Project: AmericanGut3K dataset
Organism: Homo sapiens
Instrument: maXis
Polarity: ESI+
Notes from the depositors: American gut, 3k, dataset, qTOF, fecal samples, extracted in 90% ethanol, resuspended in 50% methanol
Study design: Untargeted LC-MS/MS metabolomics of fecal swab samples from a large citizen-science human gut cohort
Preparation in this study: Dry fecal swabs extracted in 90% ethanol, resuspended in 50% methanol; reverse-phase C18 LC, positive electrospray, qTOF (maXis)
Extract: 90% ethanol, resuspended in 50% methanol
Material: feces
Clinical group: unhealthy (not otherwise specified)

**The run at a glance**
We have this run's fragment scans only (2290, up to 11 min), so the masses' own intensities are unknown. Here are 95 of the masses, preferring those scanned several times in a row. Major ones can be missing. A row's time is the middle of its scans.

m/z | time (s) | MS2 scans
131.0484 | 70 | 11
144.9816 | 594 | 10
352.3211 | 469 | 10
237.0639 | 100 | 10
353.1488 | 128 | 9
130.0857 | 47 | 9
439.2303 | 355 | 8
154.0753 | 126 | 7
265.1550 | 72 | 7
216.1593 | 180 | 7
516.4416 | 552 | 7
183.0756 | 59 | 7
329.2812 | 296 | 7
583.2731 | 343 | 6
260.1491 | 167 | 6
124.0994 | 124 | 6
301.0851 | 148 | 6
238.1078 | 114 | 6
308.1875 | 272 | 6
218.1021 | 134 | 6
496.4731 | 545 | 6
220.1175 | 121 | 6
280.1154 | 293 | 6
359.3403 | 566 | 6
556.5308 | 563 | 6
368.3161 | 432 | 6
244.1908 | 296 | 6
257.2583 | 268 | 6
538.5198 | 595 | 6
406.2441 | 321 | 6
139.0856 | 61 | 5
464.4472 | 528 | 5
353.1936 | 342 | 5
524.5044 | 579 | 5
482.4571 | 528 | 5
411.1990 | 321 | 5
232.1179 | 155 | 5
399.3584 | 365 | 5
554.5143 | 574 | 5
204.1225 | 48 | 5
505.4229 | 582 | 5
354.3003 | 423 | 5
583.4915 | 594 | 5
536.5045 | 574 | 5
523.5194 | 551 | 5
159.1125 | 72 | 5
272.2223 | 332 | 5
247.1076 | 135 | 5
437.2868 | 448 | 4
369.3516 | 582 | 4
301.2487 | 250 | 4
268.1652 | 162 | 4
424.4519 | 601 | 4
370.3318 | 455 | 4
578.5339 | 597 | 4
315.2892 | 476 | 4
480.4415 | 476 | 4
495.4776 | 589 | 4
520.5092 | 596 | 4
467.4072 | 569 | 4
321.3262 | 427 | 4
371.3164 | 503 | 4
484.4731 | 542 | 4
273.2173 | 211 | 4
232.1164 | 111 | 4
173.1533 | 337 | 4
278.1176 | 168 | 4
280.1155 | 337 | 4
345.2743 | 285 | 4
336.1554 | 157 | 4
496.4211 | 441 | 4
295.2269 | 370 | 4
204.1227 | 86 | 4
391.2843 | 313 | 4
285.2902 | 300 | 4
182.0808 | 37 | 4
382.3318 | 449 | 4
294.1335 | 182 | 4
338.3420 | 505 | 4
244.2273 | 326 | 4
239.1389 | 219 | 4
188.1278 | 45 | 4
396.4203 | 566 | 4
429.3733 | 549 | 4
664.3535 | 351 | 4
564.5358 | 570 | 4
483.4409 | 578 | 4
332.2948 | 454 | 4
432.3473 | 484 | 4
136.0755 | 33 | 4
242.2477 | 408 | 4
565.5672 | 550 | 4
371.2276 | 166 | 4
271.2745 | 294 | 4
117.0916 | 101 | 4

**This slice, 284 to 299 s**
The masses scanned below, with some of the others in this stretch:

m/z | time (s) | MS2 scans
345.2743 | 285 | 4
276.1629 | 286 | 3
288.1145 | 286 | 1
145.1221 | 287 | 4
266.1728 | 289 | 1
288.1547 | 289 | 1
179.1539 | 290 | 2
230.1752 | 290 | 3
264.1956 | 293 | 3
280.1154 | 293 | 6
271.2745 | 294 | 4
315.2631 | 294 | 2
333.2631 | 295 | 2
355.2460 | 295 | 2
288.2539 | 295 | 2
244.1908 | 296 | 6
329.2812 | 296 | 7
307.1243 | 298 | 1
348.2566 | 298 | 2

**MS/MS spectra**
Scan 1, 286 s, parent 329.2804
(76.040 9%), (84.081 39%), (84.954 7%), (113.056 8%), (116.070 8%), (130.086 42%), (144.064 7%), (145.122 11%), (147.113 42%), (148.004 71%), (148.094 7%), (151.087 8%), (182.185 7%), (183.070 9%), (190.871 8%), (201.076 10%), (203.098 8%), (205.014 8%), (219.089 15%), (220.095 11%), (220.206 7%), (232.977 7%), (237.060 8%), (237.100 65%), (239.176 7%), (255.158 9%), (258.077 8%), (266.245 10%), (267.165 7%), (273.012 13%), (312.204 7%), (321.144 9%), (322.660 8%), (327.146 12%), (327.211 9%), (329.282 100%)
Low-mass fragments fit 145.122 C8H17O2+, 130.086 C6H12NO2+, 116.070 C5H10NO2+.

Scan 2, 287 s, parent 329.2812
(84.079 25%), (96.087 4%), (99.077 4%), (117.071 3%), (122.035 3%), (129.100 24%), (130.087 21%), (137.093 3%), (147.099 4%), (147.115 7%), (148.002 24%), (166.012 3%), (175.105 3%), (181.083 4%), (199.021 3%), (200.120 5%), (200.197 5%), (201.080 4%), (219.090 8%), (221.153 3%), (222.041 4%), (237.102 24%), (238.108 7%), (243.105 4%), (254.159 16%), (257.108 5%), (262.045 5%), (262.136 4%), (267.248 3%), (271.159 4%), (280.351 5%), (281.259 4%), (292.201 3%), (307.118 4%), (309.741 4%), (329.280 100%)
Tentative composition C18H37N2O3+. This scan alone may not settle the call.

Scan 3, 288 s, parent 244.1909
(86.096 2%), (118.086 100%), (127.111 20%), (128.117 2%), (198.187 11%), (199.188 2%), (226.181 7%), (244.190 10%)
Ion C13H26NO3+, likely [M+H]+ of C13H25NO3; structure open. Class: Carboxylic acids and derivatives.
Peaks: 118.086: C5H12NO2+ loss of C8H14O; 127.111: C8H15O+ loss of C5H11NO2; 244.190: precursor
Candidates for C13H25NO3 [M+H]+, with the chance of each: 2-(octanoylamino)pentanoic acid, CCCCCCCC(=O)NC(CCC)C(=O)O: 0.41; Val-C8:0, CCCCCCCC(=O)NC(C(=O)O)C(C)C: 0.21; other: 0.38

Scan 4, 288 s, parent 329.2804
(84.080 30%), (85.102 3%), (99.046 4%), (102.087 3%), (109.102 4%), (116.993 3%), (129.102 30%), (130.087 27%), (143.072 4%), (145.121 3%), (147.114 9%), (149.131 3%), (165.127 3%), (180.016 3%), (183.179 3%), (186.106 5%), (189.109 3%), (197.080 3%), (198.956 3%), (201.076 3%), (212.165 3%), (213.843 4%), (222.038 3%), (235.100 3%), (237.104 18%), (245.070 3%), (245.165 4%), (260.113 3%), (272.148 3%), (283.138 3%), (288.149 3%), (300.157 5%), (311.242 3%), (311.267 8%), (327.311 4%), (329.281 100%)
Tentatively Lauroyl Lysine, CCCCCCCCCCCC(=O)NCCCCC(N)C(=O)O or a related isomer (C18H36N2O3, [M+H]+).

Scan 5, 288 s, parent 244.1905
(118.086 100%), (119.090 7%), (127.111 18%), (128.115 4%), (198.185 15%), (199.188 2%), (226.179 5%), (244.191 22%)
Ion C13H26NO3+, likely [M+H]+ of C13H25NO3; structure open. Class: Carboxylic acids and derivatives.
Peaks: 118.086: C5H12NO2+ loss of C8H14O; 127.111: C8H15O+ loss of C5H11NO2; 198.185: C12H24NO+ loss of CH2O2; 226.179: C13H24NO2+ loss of H2O; 244.191: precursor
Candidates for C13H25NO3 [M+H]+, with the chance of each: 2-(octanoylamino)pentanoic acid, CCCCCCCC(=O)NC(CCC)C(=O)O: 0.41; Val-C8:0, CCCCCCCC(=O)NC(C(=O)O)C(C)C: 0.21; other: 0.38

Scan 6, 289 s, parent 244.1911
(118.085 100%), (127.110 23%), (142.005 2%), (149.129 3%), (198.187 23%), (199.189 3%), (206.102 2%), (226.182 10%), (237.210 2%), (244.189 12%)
Ion C13H26NO3+, likely [M+H]+ of C13H25NO3; structure open. This scan alone may not settle the call.
Peaks: 118.085: C5H12NO2+ loss of C8H14O; 244.189: precursor
Candidates for C13H25NO3 [M+H]+, with the chance of each: ethyl (2S)-4-methyl-2-(pentanoylamino)pentanoate, CCCCC(=O)NC(CC(C)C)C(=O)OCC: 0.08; ethyl 4-methyl-2-(3-methylbutanoylamino)pentanoate, CCOC(=O)C(CC(C)C)NC(=O)CC(C)C: 0.04; other: 0.88

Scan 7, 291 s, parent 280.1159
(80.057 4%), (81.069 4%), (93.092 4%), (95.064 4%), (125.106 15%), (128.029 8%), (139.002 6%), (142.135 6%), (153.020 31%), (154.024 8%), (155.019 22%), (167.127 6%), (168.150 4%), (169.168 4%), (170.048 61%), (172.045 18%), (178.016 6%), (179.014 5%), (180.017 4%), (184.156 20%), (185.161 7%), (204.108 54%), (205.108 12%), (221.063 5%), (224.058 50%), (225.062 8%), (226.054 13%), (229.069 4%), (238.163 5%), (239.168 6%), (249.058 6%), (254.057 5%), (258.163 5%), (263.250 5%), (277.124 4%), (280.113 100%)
Low-mass fragments fit 125.106 C7H13N2+, 81.069 C6H9+.

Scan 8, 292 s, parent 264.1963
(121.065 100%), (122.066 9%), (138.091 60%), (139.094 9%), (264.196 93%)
Tentatively N-[2-(4-hydroxyphenyl)ethyl]octanamide, CCCCCCCC(=O)NCCc1ccc(O)cc1 or a related isomer (C16H25NO2, [M+H]+). This scan alone may not settle the call.
Peaks: 121.065: C8H9O+ loss of C8H17NO; 138.091: C8H12NO+ loss of C8H14O; 264.196: precursor
Candidates for C16H25NO2 [M+H]+, with the chance of each: N-[2-(4-hydroxyphenyl)ethyl]octanamide, CCCCCCCC(=O)NCCc1ccc(O)cc1: 0.40; other: 0.60

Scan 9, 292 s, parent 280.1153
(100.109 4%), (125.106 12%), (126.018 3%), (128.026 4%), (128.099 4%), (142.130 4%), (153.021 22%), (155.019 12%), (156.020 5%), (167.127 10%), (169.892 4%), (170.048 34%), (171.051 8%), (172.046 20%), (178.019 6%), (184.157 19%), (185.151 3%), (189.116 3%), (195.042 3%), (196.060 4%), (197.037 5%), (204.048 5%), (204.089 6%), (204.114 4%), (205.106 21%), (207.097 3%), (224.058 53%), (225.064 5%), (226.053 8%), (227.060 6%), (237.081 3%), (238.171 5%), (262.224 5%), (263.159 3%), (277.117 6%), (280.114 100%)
Low-mass fragments fit 126.018 C5H4NO3+, 125.106 C7H13N2+.

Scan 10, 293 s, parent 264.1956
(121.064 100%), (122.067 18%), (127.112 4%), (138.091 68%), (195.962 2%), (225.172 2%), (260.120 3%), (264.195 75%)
Tentatively N-[2-(4-hydroxyphenyl)ethyl]octanamide, CCCCCCCC(=O)NCCc1ccc(O)cc1 or a related isomer (C16H25NO2, [M+H]+). This scan alone may not settle the call.
Peaks: 121.064: C8H9O+ loss of C8H17NO; 138.091: C8H12NO+ loss of C8H14O; 264.195: precursor
Candidates for C16H25NO2 [M+H]+, with the chance of each: N-[2-(4-hydroxyphenyl)ethyl]octanamide, CCCCCCCC(=O)NCCc1ccc(O)cc1: 0.40; other: 0.60

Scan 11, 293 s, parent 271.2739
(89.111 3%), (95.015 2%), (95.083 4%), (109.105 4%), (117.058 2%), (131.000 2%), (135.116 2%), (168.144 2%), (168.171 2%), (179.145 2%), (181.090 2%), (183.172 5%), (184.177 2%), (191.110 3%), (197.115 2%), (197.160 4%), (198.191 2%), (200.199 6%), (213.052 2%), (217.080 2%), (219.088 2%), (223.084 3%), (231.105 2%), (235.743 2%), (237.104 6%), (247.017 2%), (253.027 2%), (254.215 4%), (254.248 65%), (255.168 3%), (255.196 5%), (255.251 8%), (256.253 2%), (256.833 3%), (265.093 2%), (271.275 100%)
Ion formula C16H35N2O+; adduct and structure open.

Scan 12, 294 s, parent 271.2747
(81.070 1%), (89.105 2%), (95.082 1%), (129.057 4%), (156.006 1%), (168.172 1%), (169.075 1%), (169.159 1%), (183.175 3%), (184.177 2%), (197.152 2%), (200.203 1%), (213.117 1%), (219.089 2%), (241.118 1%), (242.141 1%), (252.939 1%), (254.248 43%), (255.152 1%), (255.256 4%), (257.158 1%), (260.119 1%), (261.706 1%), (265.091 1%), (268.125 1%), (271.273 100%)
[M+H]+ of C16H34N2O; probably putrescine-C12:0, CCCCCCCCCCCC(=O)NCCCCN or a near isomer. This scan alone may not settle the call.
Peaks: 254.248: C16H32NO+ loss of NH3; 271.273: precursor
Candidates for C16H34N2O [M+H]+, with the chance of each: putrescine-C12:0, CCCCCCCCCCCC(=O)NCCCCN: 0.16; 4-amino-N-dodecylbutanamide, CCCCCCCCCCCCNC(=O)CCCN: 0.06; other: 0.78

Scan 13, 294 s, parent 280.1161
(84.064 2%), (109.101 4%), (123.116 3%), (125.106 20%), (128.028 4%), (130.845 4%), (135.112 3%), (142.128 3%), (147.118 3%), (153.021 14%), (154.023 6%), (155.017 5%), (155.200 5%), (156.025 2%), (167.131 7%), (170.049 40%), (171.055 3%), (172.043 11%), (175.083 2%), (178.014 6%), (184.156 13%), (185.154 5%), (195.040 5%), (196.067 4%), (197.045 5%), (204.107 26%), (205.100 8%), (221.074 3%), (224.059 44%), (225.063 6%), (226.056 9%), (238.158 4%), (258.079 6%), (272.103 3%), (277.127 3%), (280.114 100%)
Low-mass fragments fit 135.112 C5H15N2O2+, 123.116 C9H15+, 109.101 C8H13+.

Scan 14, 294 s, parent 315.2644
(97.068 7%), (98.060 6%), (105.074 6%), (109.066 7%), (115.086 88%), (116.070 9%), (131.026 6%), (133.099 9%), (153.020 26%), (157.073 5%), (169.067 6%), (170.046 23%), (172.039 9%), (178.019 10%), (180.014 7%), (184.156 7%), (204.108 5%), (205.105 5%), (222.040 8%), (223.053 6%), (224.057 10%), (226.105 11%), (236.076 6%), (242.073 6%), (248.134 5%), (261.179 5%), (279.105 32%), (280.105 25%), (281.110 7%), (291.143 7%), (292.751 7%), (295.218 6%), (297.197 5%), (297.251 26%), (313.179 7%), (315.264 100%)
Ion C17H35N2O3+, likely [M+H]+ of C17H34N2O3; structure open.

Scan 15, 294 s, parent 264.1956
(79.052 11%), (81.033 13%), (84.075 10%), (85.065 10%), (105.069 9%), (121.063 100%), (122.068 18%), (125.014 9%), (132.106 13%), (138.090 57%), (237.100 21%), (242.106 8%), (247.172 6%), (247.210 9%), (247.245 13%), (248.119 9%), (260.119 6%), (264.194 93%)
Ion formula C16H26NO2+; adduct and structure open. Some main peaks are unassigned, so the spectrum may be mixed.

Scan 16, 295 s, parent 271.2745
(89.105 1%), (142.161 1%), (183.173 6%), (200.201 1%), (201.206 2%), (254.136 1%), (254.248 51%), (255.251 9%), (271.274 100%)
[M+H]+ of C16H34N2O; probably putrescine-C12:0, CCCCCCCCCCCC(=O)NCCCCN or a near isomer. This scan alone may not settle the call.
Peaks: 183.173: C12H23O+ loss of C4H12N2; 254.248: C16H32NO+ loss of NH3; 271.274: precursor
Candidates for C16H34N2O [M+H]+, with the chance of each: putrescine-C12:0, CCCCCCCCCCCC(=O)NCCCCN: 0.16; 4-amino-N-dodecylbutanamide, CCCCCCCCCCCCNC(=O)CCCN: 0.06; other: 0.78

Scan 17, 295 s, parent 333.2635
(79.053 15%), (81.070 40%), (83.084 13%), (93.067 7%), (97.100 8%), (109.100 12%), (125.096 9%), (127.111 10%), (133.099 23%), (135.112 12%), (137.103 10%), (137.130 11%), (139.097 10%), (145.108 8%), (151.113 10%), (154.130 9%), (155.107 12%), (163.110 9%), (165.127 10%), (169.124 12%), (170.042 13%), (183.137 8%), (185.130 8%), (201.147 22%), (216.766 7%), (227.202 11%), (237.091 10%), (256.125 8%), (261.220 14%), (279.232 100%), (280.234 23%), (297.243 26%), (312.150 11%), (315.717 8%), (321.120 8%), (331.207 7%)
Tentative composition C18H37O5+.
Peaks: 79.053: C6H7+; 81.070: C6H9+; 97.100: C7H13+; 125.096: C8H13O+; 127.111: C8H15O+; 155.107: C9H15O2+; 163.110: C11H15O+; 165.127: C11H17O+; 183.137: C11H19O2+; 201.147: C11H21O3+ loss of C7H16O2; 261.220: C18H29O+; 279.232: C18H31O2+ loss of 3 H2O

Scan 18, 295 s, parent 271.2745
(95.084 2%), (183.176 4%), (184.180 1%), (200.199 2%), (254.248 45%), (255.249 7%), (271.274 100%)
[M+H]+ of C16H34N2O; probably putrescine-C12:0, CCCCCCCCCCCC(=O)NCCCCN or a near isomer. This scan alone may not settle the call.
Peaks: 254.248: C16H32NO+ loss of NH3; 271.274: precursor
Candidates for C16H34N2O [M+H]+, with the chance of each: putrescine-C12:0, CCCCCCCCCCCC(=O)NCCCCN: 0.16; 4-amino-N-dodecylbutanamide, CCCCCCCCCCCCNC(=O)CCCN: 0.06; other: 0.78

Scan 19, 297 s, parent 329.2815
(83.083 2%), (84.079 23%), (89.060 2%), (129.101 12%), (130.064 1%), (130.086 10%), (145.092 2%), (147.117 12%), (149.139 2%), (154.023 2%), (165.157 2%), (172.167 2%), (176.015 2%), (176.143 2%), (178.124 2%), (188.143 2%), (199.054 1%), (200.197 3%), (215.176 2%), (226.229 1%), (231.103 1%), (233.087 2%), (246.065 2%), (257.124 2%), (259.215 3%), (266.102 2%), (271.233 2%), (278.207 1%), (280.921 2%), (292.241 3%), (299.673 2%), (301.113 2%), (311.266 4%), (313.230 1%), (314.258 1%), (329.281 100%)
Ion formula C18H37N2O3+; adduct and structure open. This scan alone may not settle the call.

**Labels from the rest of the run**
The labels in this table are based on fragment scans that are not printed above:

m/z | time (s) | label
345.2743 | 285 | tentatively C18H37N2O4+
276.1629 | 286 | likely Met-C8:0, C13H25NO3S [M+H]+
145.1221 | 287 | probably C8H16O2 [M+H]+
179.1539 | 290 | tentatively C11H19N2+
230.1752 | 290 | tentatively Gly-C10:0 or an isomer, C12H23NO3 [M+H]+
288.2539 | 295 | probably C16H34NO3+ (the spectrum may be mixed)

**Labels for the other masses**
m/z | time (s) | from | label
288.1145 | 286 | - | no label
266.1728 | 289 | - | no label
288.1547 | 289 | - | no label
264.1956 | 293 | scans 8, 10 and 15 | tentatively N-[2-(4-hydroxyphenyl)ethyl]octanamide or an isomer, C16H25NO2 [M+H]+
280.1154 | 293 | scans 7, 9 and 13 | no label
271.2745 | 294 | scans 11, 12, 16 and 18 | likely putrescine-C12:0 or an isomer, C16H34N2O [M+H]+
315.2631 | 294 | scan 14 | probably C17H34N2O3 [M+H]+
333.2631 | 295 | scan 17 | tentatively C18H37O5+
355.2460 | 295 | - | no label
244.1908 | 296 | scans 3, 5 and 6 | probably C13H25NO3 [M+H]+
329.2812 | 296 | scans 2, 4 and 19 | tentatively Lauroyl Lysine or an isomer, C18H36N2O3 [M+H]+
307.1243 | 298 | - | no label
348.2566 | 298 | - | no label